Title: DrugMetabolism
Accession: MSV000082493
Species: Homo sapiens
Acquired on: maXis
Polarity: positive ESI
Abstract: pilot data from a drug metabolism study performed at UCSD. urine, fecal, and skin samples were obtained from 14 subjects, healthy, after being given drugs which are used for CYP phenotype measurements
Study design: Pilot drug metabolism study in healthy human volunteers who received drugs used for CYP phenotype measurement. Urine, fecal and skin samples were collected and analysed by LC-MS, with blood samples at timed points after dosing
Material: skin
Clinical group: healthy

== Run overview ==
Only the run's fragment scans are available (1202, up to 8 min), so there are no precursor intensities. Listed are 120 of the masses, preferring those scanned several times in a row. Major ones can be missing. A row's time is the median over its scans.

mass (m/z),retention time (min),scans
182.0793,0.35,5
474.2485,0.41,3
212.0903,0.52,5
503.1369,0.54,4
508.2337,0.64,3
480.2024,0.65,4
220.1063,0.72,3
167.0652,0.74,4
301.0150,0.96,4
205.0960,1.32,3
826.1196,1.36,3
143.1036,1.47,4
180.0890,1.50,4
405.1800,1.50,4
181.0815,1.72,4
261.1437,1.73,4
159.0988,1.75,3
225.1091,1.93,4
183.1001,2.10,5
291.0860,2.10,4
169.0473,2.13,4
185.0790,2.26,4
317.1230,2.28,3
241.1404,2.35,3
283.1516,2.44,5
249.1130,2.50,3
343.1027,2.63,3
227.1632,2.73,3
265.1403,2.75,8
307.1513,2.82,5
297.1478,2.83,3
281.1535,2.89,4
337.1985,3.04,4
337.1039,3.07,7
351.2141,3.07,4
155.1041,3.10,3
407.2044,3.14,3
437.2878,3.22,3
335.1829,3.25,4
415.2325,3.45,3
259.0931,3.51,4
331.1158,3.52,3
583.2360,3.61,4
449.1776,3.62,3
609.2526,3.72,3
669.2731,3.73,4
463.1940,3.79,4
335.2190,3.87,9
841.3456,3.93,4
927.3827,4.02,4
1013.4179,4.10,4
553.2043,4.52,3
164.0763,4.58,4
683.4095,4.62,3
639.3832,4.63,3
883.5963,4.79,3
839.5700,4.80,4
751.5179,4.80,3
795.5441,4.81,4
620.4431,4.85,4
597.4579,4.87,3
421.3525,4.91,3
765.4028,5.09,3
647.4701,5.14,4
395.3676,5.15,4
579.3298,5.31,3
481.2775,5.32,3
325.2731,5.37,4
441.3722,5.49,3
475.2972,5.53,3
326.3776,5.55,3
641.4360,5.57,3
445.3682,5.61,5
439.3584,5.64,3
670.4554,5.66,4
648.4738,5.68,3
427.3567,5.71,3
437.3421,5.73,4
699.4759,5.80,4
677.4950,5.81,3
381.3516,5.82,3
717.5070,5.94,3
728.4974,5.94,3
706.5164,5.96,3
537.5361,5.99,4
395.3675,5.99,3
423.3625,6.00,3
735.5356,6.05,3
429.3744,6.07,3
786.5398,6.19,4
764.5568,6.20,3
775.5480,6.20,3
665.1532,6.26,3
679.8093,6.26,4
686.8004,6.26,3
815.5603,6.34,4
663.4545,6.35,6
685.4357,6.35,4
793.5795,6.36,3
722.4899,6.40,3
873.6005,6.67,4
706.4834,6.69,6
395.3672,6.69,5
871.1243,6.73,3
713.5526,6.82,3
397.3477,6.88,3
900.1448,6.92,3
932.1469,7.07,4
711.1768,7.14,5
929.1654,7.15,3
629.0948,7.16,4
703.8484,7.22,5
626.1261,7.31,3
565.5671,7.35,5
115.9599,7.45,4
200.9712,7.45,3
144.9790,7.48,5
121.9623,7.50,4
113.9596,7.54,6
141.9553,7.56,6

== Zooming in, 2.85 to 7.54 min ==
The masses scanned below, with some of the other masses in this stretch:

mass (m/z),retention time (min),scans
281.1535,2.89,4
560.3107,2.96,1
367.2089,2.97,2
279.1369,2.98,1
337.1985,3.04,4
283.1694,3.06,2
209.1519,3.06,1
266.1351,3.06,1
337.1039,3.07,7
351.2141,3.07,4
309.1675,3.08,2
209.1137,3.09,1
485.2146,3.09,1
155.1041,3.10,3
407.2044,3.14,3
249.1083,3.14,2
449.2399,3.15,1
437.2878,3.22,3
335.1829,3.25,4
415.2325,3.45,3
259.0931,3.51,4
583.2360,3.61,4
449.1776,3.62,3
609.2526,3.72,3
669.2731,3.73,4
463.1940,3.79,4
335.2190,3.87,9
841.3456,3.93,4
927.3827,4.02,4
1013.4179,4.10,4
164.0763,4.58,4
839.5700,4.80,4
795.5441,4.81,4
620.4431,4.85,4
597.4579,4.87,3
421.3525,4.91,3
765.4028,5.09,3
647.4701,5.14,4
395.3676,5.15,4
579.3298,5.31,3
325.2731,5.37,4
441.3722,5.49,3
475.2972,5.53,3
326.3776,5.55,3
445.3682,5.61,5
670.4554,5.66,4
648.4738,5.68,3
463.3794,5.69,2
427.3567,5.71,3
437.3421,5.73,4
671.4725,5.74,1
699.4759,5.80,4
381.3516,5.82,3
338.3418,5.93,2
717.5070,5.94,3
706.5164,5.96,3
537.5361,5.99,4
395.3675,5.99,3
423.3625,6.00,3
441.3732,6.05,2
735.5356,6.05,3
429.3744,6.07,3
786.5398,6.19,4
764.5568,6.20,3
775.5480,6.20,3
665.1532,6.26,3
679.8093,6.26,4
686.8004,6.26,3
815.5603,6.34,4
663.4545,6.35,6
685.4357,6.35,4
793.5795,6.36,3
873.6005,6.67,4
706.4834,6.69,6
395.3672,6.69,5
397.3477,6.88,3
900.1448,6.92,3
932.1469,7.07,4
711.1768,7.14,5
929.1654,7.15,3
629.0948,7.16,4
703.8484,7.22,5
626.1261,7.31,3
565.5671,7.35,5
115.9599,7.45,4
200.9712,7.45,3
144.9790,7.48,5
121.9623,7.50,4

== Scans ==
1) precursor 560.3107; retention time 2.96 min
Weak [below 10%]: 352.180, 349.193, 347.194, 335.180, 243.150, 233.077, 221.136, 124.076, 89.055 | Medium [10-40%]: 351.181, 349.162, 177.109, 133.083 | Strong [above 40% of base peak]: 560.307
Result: Tentative composition C27H46NO11+. A better scan would help confirm this.

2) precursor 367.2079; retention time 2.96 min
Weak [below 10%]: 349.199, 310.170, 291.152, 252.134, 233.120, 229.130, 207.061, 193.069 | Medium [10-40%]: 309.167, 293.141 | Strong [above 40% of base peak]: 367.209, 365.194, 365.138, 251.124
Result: Tentative composition C20H31O6+. A better scan would help confirm this.

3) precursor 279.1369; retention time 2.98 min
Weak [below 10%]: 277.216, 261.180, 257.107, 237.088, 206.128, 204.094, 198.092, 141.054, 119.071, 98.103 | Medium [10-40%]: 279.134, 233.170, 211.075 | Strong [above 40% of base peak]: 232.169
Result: Tentative composition C19H19O2+. A better scan would help confirm this. Some main peaks are unassigned, so the spectrum may be mixed.

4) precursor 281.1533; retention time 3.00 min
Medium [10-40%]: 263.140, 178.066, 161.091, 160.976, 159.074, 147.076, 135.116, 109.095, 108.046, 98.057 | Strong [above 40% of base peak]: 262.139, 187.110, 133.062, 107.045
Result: Tentative composition C19H21O2+.

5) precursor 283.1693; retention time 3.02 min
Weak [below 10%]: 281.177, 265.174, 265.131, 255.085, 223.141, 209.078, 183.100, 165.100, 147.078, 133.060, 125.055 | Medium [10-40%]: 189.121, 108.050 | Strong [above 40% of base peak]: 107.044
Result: Tentative composition C19H23O2+. A better scan would help confirm this. Some main peaks are unassigned, so the spectrum may be mixed.

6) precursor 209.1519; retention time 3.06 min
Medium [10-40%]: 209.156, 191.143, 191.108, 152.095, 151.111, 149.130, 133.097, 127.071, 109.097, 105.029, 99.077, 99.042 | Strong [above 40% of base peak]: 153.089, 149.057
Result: Composition C13H21O2+; not identified further. A better scan would help confirm this. Some main peaks are unassigned, so the spectrum may be mixed.

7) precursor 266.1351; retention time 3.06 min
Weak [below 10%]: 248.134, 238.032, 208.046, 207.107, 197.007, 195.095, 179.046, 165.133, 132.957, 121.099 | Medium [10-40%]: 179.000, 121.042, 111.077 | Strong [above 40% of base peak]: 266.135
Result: Tentative composition C12H21NNaO4+. Another ion of the same compound would help confirm this.

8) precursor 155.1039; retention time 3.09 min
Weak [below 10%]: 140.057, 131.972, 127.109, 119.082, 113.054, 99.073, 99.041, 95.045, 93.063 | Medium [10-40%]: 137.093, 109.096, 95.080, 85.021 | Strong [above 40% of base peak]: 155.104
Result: Mass differences fit H2O to 137.093, CO to 127.109, 2 H2O to 119.082, C4H8 to 99.041. No confident formula. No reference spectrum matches.

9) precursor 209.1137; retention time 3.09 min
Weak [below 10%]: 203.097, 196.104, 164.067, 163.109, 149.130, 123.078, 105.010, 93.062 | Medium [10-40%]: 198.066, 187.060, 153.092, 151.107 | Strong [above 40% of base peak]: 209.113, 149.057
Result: Tentative composition C10H18NaO3+. A better scan would help confirm this. Estimated probability 0.88.
Possible structures for C10H18O3 [M+Na]+ (probability):
- Cyclobutyrol, CCC(C(=O)O)C1(O)CCCCC1, p=7%
- 2-propoxycyclohexane-1-carboxylic acid, CCCOC1CCCCC1C(=O)O, p=3%
- something else, p=90%
Assigned peaks:
- 209.113 C10H18NaO3+ precursor
- 163.109 C9H16NaO+ (CH2O2 lost)
- 153.092 C9H13O2+
- 151.107 C8H16NaO+ (C2H2O2 lost)
- 149.057 C7H10NaO2+ (C3H8O lost)
- 123.078 C6H12NaO+ (C4H6O2 lost)

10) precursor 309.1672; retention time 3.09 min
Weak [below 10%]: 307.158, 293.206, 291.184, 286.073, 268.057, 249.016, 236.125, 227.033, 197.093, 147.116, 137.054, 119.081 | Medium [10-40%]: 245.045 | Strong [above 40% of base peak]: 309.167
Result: Tentative composition C15H26NaO5+. This spectrum alone may not be enough to confirm it.

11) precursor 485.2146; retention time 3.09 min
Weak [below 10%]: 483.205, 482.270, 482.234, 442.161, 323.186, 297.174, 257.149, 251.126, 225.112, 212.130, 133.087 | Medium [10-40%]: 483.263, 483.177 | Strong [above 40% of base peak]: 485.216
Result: Composition C25H34NaO8+; not identified further. Another ion of the same compound would help confirm this.

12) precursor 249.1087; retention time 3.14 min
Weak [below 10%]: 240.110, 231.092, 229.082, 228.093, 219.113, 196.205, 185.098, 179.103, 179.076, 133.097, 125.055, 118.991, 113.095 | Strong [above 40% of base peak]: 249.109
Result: Composition C12H18NaO4+; not identified further. Another ion of the same compound would help confirm this.

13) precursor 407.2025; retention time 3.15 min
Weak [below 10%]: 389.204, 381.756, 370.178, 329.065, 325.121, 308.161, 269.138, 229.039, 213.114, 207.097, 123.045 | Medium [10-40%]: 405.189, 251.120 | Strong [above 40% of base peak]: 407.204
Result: Tentative composition C22H31O7+. A better scan would help confirm this.

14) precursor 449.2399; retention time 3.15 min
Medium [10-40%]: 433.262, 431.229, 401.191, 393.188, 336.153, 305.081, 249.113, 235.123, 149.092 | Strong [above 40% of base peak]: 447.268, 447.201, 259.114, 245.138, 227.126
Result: Mass differences fit H2O to 431.229. No confident formula. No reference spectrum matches.

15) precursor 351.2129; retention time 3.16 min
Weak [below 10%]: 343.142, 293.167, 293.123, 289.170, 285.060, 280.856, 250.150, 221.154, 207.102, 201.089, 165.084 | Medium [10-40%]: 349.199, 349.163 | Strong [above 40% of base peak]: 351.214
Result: Tentative composition C20H31O5+. A better scan would help confirm this.

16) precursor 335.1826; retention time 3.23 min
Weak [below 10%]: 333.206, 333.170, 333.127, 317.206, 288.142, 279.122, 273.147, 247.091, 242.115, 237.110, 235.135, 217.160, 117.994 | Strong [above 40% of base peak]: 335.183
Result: Tentative composition C17H28NaO5+. Another ion of the same compound would help confirm this.

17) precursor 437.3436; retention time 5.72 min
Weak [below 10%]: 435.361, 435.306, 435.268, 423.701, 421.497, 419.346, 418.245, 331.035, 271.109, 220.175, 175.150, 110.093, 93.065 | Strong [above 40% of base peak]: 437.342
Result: Tentative composition C30H45O2+. A better scan would help confirm this.

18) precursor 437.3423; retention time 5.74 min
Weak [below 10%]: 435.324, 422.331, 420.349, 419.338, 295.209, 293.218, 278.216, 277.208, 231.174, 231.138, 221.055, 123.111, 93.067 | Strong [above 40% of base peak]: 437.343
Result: Tentative composition C30H45O2+. A better scan would help confirm this.

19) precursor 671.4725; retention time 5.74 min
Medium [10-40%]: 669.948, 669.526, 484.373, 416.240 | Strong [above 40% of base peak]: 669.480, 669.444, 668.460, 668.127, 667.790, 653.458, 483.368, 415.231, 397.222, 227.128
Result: Composition C37H67O10+; not identified further. A better scan would help confirm this.

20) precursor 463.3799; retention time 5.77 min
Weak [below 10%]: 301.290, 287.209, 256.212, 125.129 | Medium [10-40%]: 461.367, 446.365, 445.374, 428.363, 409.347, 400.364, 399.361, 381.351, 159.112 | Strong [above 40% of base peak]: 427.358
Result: Tentative composition C29H51O4+. Estimated probability 0.57.
Assigned peaks:
- 427.358 C29H47O2+ (2 H2O lost)
- 409.347 C29H45O+ (3 H2O lost)
- 399.361 C28H47O+ (CH2O2 + H2O lost)
- 381.351 C28H45+
- 301.290 C22H37+ (C7H14O4 lost)

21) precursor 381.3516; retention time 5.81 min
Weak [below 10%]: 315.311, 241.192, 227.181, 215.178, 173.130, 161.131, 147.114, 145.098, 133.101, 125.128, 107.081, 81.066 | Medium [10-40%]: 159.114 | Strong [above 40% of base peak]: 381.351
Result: Tentative composition C28H45+.

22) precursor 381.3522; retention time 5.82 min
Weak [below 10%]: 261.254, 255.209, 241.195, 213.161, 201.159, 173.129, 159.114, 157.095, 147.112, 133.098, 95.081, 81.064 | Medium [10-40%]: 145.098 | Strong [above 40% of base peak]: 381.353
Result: Tentative composition C28H45+. A better scan would help confirm this.

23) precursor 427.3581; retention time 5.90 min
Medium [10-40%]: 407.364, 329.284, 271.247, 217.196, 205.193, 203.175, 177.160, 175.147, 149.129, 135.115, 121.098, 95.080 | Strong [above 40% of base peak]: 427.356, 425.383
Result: Tentative composition C29H47O2+. A better scan would help confirm this.

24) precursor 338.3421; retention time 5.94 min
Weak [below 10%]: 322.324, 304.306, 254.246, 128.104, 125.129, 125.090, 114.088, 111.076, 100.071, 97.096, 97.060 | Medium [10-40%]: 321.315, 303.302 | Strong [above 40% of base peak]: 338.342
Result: Composition C22H44NO+; not identified further. A better scan would help confirm this.

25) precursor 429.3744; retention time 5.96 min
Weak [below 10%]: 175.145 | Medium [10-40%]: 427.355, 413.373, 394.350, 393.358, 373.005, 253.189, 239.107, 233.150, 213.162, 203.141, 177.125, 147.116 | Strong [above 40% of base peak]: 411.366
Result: Tentative composition C29H49O2+.

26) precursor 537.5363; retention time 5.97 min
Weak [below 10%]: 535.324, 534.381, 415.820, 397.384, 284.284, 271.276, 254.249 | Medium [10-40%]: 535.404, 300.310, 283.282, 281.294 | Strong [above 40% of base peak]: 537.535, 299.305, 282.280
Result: Tentatively N-[2-(hexadecanoylamino)ethyl]hexadecanamide, CCCCCCCCCCCCCCCC(=O)NCCNC(=O)CCCCCCCCCCCCCCC or a related isomer (C34H68N2O2, [M+H]+). Estimated probability 0.64.
Assigned peaks:
- 537.535 C34H69N2O2+ precursor
- 299.305 C18H39N2O+
- 282.280 C18H36NO+
- 281.294 C18H37N2+
- 271.276 C16H35N2O+
- 254.249 C16H32NO+

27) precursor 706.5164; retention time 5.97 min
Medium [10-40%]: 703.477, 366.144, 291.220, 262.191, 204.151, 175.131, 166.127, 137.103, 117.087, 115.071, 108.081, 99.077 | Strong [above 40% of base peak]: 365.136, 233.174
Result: Tentative composition C41H73NO6P+. Another ion of the same compound would help confirm this.

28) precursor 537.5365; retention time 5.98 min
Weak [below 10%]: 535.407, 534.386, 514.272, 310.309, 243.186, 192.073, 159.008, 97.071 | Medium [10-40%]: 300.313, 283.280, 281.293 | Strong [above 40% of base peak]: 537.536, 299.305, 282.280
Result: Tentatively N-[2-(hexadecanoylamino)ethyl]hexadecanamide, CCCCCCCCCCCCCCCC(=O)NCCNC(=O)CCCCCCCCCCCCCCC or a related isomer (C34H68N2O2, [M+H]+). Estimated probability 0.66.
Assigned peaks:
- 537.536 C34H69N2O2+ precursor
- 299.305 C18H39N2O+
- 282.280 C18H36NO+
- 281.293 C18H37N2+

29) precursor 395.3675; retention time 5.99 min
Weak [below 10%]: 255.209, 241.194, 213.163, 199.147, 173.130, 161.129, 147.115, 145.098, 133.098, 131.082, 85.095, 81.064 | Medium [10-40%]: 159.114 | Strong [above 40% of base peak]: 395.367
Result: Tentative composition C29H47+. A better scan would help confirm this.

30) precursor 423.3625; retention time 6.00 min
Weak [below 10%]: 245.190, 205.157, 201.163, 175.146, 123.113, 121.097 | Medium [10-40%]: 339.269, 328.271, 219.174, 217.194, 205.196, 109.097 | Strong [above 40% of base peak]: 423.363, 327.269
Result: Likely formula C30H46O ([M+H]+, ion C30H47O+). Estimated probability 0.84.
Assigned peaks:
- 423.363 C30H47O+ precursor
- 339.269 C24H35O+ (C6H12 lost)
- 327.269 C23H35O+ (C7H12 lost)
- 245.190 C17H25O+ (C13H22 lost)
- 219.174 C15H23O+
- 217.194 C16H25+
- 205.196 C15H25+
- 205.157 C14H21O+
- 201.163 C15H21+
- 175.146 C13H19+

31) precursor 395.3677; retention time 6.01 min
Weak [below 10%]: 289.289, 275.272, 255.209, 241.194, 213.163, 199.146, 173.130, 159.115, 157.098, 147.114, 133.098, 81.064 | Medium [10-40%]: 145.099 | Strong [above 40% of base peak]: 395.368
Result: Tentative composition C29H47+.

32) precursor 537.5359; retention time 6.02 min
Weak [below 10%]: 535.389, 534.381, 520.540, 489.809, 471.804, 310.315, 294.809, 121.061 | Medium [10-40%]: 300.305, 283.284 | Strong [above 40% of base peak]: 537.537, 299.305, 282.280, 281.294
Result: Tentatively N-[2-(hexadecanoylamino)ethyl]hexadecanamide, CCCCCCCCCCCCCCCC(=O)NCCNC(=O)CCCCCCCCCCCCCCC or a related isomer (C34H68N2O2, [M+H]+). Estimated probability 0.66. Class: Fatty Acyls.
Assigned peaks:
- 537.537 C34H69N2O2+ precursor
- 299.305 C18H39N2O+
- 282.280 C18H36NO+
- 281.294 C18H37N2+

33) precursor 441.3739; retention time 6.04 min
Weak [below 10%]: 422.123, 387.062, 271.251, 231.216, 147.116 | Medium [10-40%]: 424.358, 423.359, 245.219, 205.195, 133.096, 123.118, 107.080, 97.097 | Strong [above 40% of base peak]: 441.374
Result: Tentative composition C30H49O2+.

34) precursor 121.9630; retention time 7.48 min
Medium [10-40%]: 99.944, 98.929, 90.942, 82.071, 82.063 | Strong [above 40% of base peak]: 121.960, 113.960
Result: Reads as inorganic or metal-containing ion. A better scan would help confirm this. Estimated probability 0.78.

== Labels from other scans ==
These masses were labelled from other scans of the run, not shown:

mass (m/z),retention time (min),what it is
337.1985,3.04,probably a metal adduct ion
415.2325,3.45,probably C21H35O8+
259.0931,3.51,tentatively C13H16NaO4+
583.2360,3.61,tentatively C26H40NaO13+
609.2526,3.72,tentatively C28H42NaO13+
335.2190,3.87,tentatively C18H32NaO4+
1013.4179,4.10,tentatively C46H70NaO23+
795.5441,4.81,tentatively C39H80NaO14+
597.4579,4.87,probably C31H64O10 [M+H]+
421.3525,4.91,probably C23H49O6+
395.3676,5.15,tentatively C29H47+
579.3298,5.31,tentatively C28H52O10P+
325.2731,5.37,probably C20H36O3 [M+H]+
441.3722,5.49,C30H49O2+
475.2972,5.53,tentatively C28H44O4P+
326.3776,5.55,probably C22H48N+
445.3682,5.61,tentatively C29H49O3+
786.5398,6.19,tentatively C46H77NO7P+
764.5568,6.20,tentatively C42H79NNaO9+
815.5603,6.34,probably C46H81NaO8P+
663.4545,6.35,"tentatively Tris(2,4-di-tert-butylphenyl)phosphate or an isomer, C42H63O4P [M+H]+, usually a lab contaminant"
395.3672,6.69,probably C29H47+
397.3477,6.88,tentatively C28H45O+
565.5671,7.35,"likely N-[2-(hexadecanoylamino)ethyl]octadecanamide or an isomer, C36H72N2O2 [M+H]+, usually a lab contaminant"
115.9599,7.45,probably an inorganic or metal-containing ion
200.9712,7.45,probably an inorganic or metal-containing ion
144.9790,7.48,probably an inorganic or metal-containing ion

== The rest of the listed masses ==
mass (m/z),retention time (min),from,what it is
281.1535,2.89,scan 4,tentatively C19H21O2+
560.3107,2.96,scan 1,tentatively C27H46NO11+
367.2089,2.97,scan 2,tentatively C20H31O6+
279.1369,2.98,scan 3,tentatively C19H19O2+ (the spectrum may be mixed)
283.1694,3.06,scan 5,tentatively C19H23O2+ (the spectrum may be mixed)
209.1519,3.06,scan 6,probably C13H21O2+ (the spectrum may be mixed)
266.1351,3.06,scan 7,tentatively C12H21NNaO4+
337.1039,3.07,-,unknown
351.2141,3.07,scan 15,tentatively C20H31O5+
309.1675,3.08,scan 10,tentatively C15H26NaO5+
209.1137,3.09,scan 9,tentatively C10H18NaO3+
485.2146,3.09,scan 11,probably C25H34NaO8+
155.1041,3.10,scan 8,unknown
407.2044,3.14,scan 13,tentatively C22H31O7+
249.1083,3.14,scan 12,probably C12H18NaO4+
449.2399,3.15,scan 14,unknown
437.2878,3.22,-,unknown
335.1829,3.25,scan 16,tentatively C17H28NaO5+
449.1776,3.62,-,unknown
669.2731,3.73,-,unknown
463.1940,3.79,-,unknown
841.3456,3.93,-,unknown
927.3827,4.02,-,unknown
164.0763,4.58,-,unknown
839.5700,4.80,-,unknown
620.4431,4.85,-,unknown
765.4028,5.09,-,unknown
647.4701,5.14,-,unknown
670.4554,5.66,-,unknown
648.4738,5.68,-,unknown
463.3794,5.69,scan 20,tentatively C29H51O4+
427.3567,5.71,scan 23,tentatively C29H47O2+
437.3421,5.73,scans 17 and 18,tentatively C30H45O2+
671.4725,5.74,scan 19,probably C37H67O10+
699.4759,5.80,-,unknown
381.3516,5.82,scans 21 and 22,tentatively C28H45+
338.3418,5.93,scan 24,probably C22H44NO+
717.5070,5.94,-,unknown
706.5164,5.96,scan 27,tentatively C41H73NO6P+
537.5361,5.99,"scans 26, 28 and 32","tentatively N-[2-(hexadecanoylamino)ethyl]hexadecanamide or an isomer, C34H68N2O2 [M+H]+, usually a lab contaminant"
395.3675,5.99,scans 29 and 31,tentatively C29H47+
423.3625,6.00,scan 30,probably C30H46O [M+H]+
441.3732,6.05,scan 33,tentatively C30H49O2+
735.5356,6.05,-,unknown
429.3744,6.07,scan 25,tentatively C29H49O2+
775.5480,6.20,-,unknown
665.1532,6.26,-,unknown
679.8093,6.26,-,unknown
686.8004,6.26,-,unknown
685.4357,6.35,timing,"probably [M+Na]+ of the molecule that gives 663.4545 (tentatively Tris(2,4-di-tert-butylphenyl)phosphate or an isomer), usually a lab contaminant"
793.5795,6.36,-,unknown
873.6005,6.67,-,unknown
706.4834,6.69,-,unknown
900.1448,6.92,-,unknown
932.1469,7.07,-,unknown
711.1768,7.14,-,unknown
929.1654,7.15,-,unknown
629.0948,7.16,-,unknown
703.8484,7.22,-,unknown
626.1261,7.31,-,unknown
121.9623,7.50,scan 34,probably an inorganic or metal-containing ion

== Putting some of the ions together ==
- At 6.35 min, 2 masses probably come from one molecule, tentatively Tris(2,4-di-tert-butylphenyl)phosphate or an isomer (C42H63O4P), usually a lab contaminant: 663.4545 [M+H]+ and 685.4357 [M+Na]+.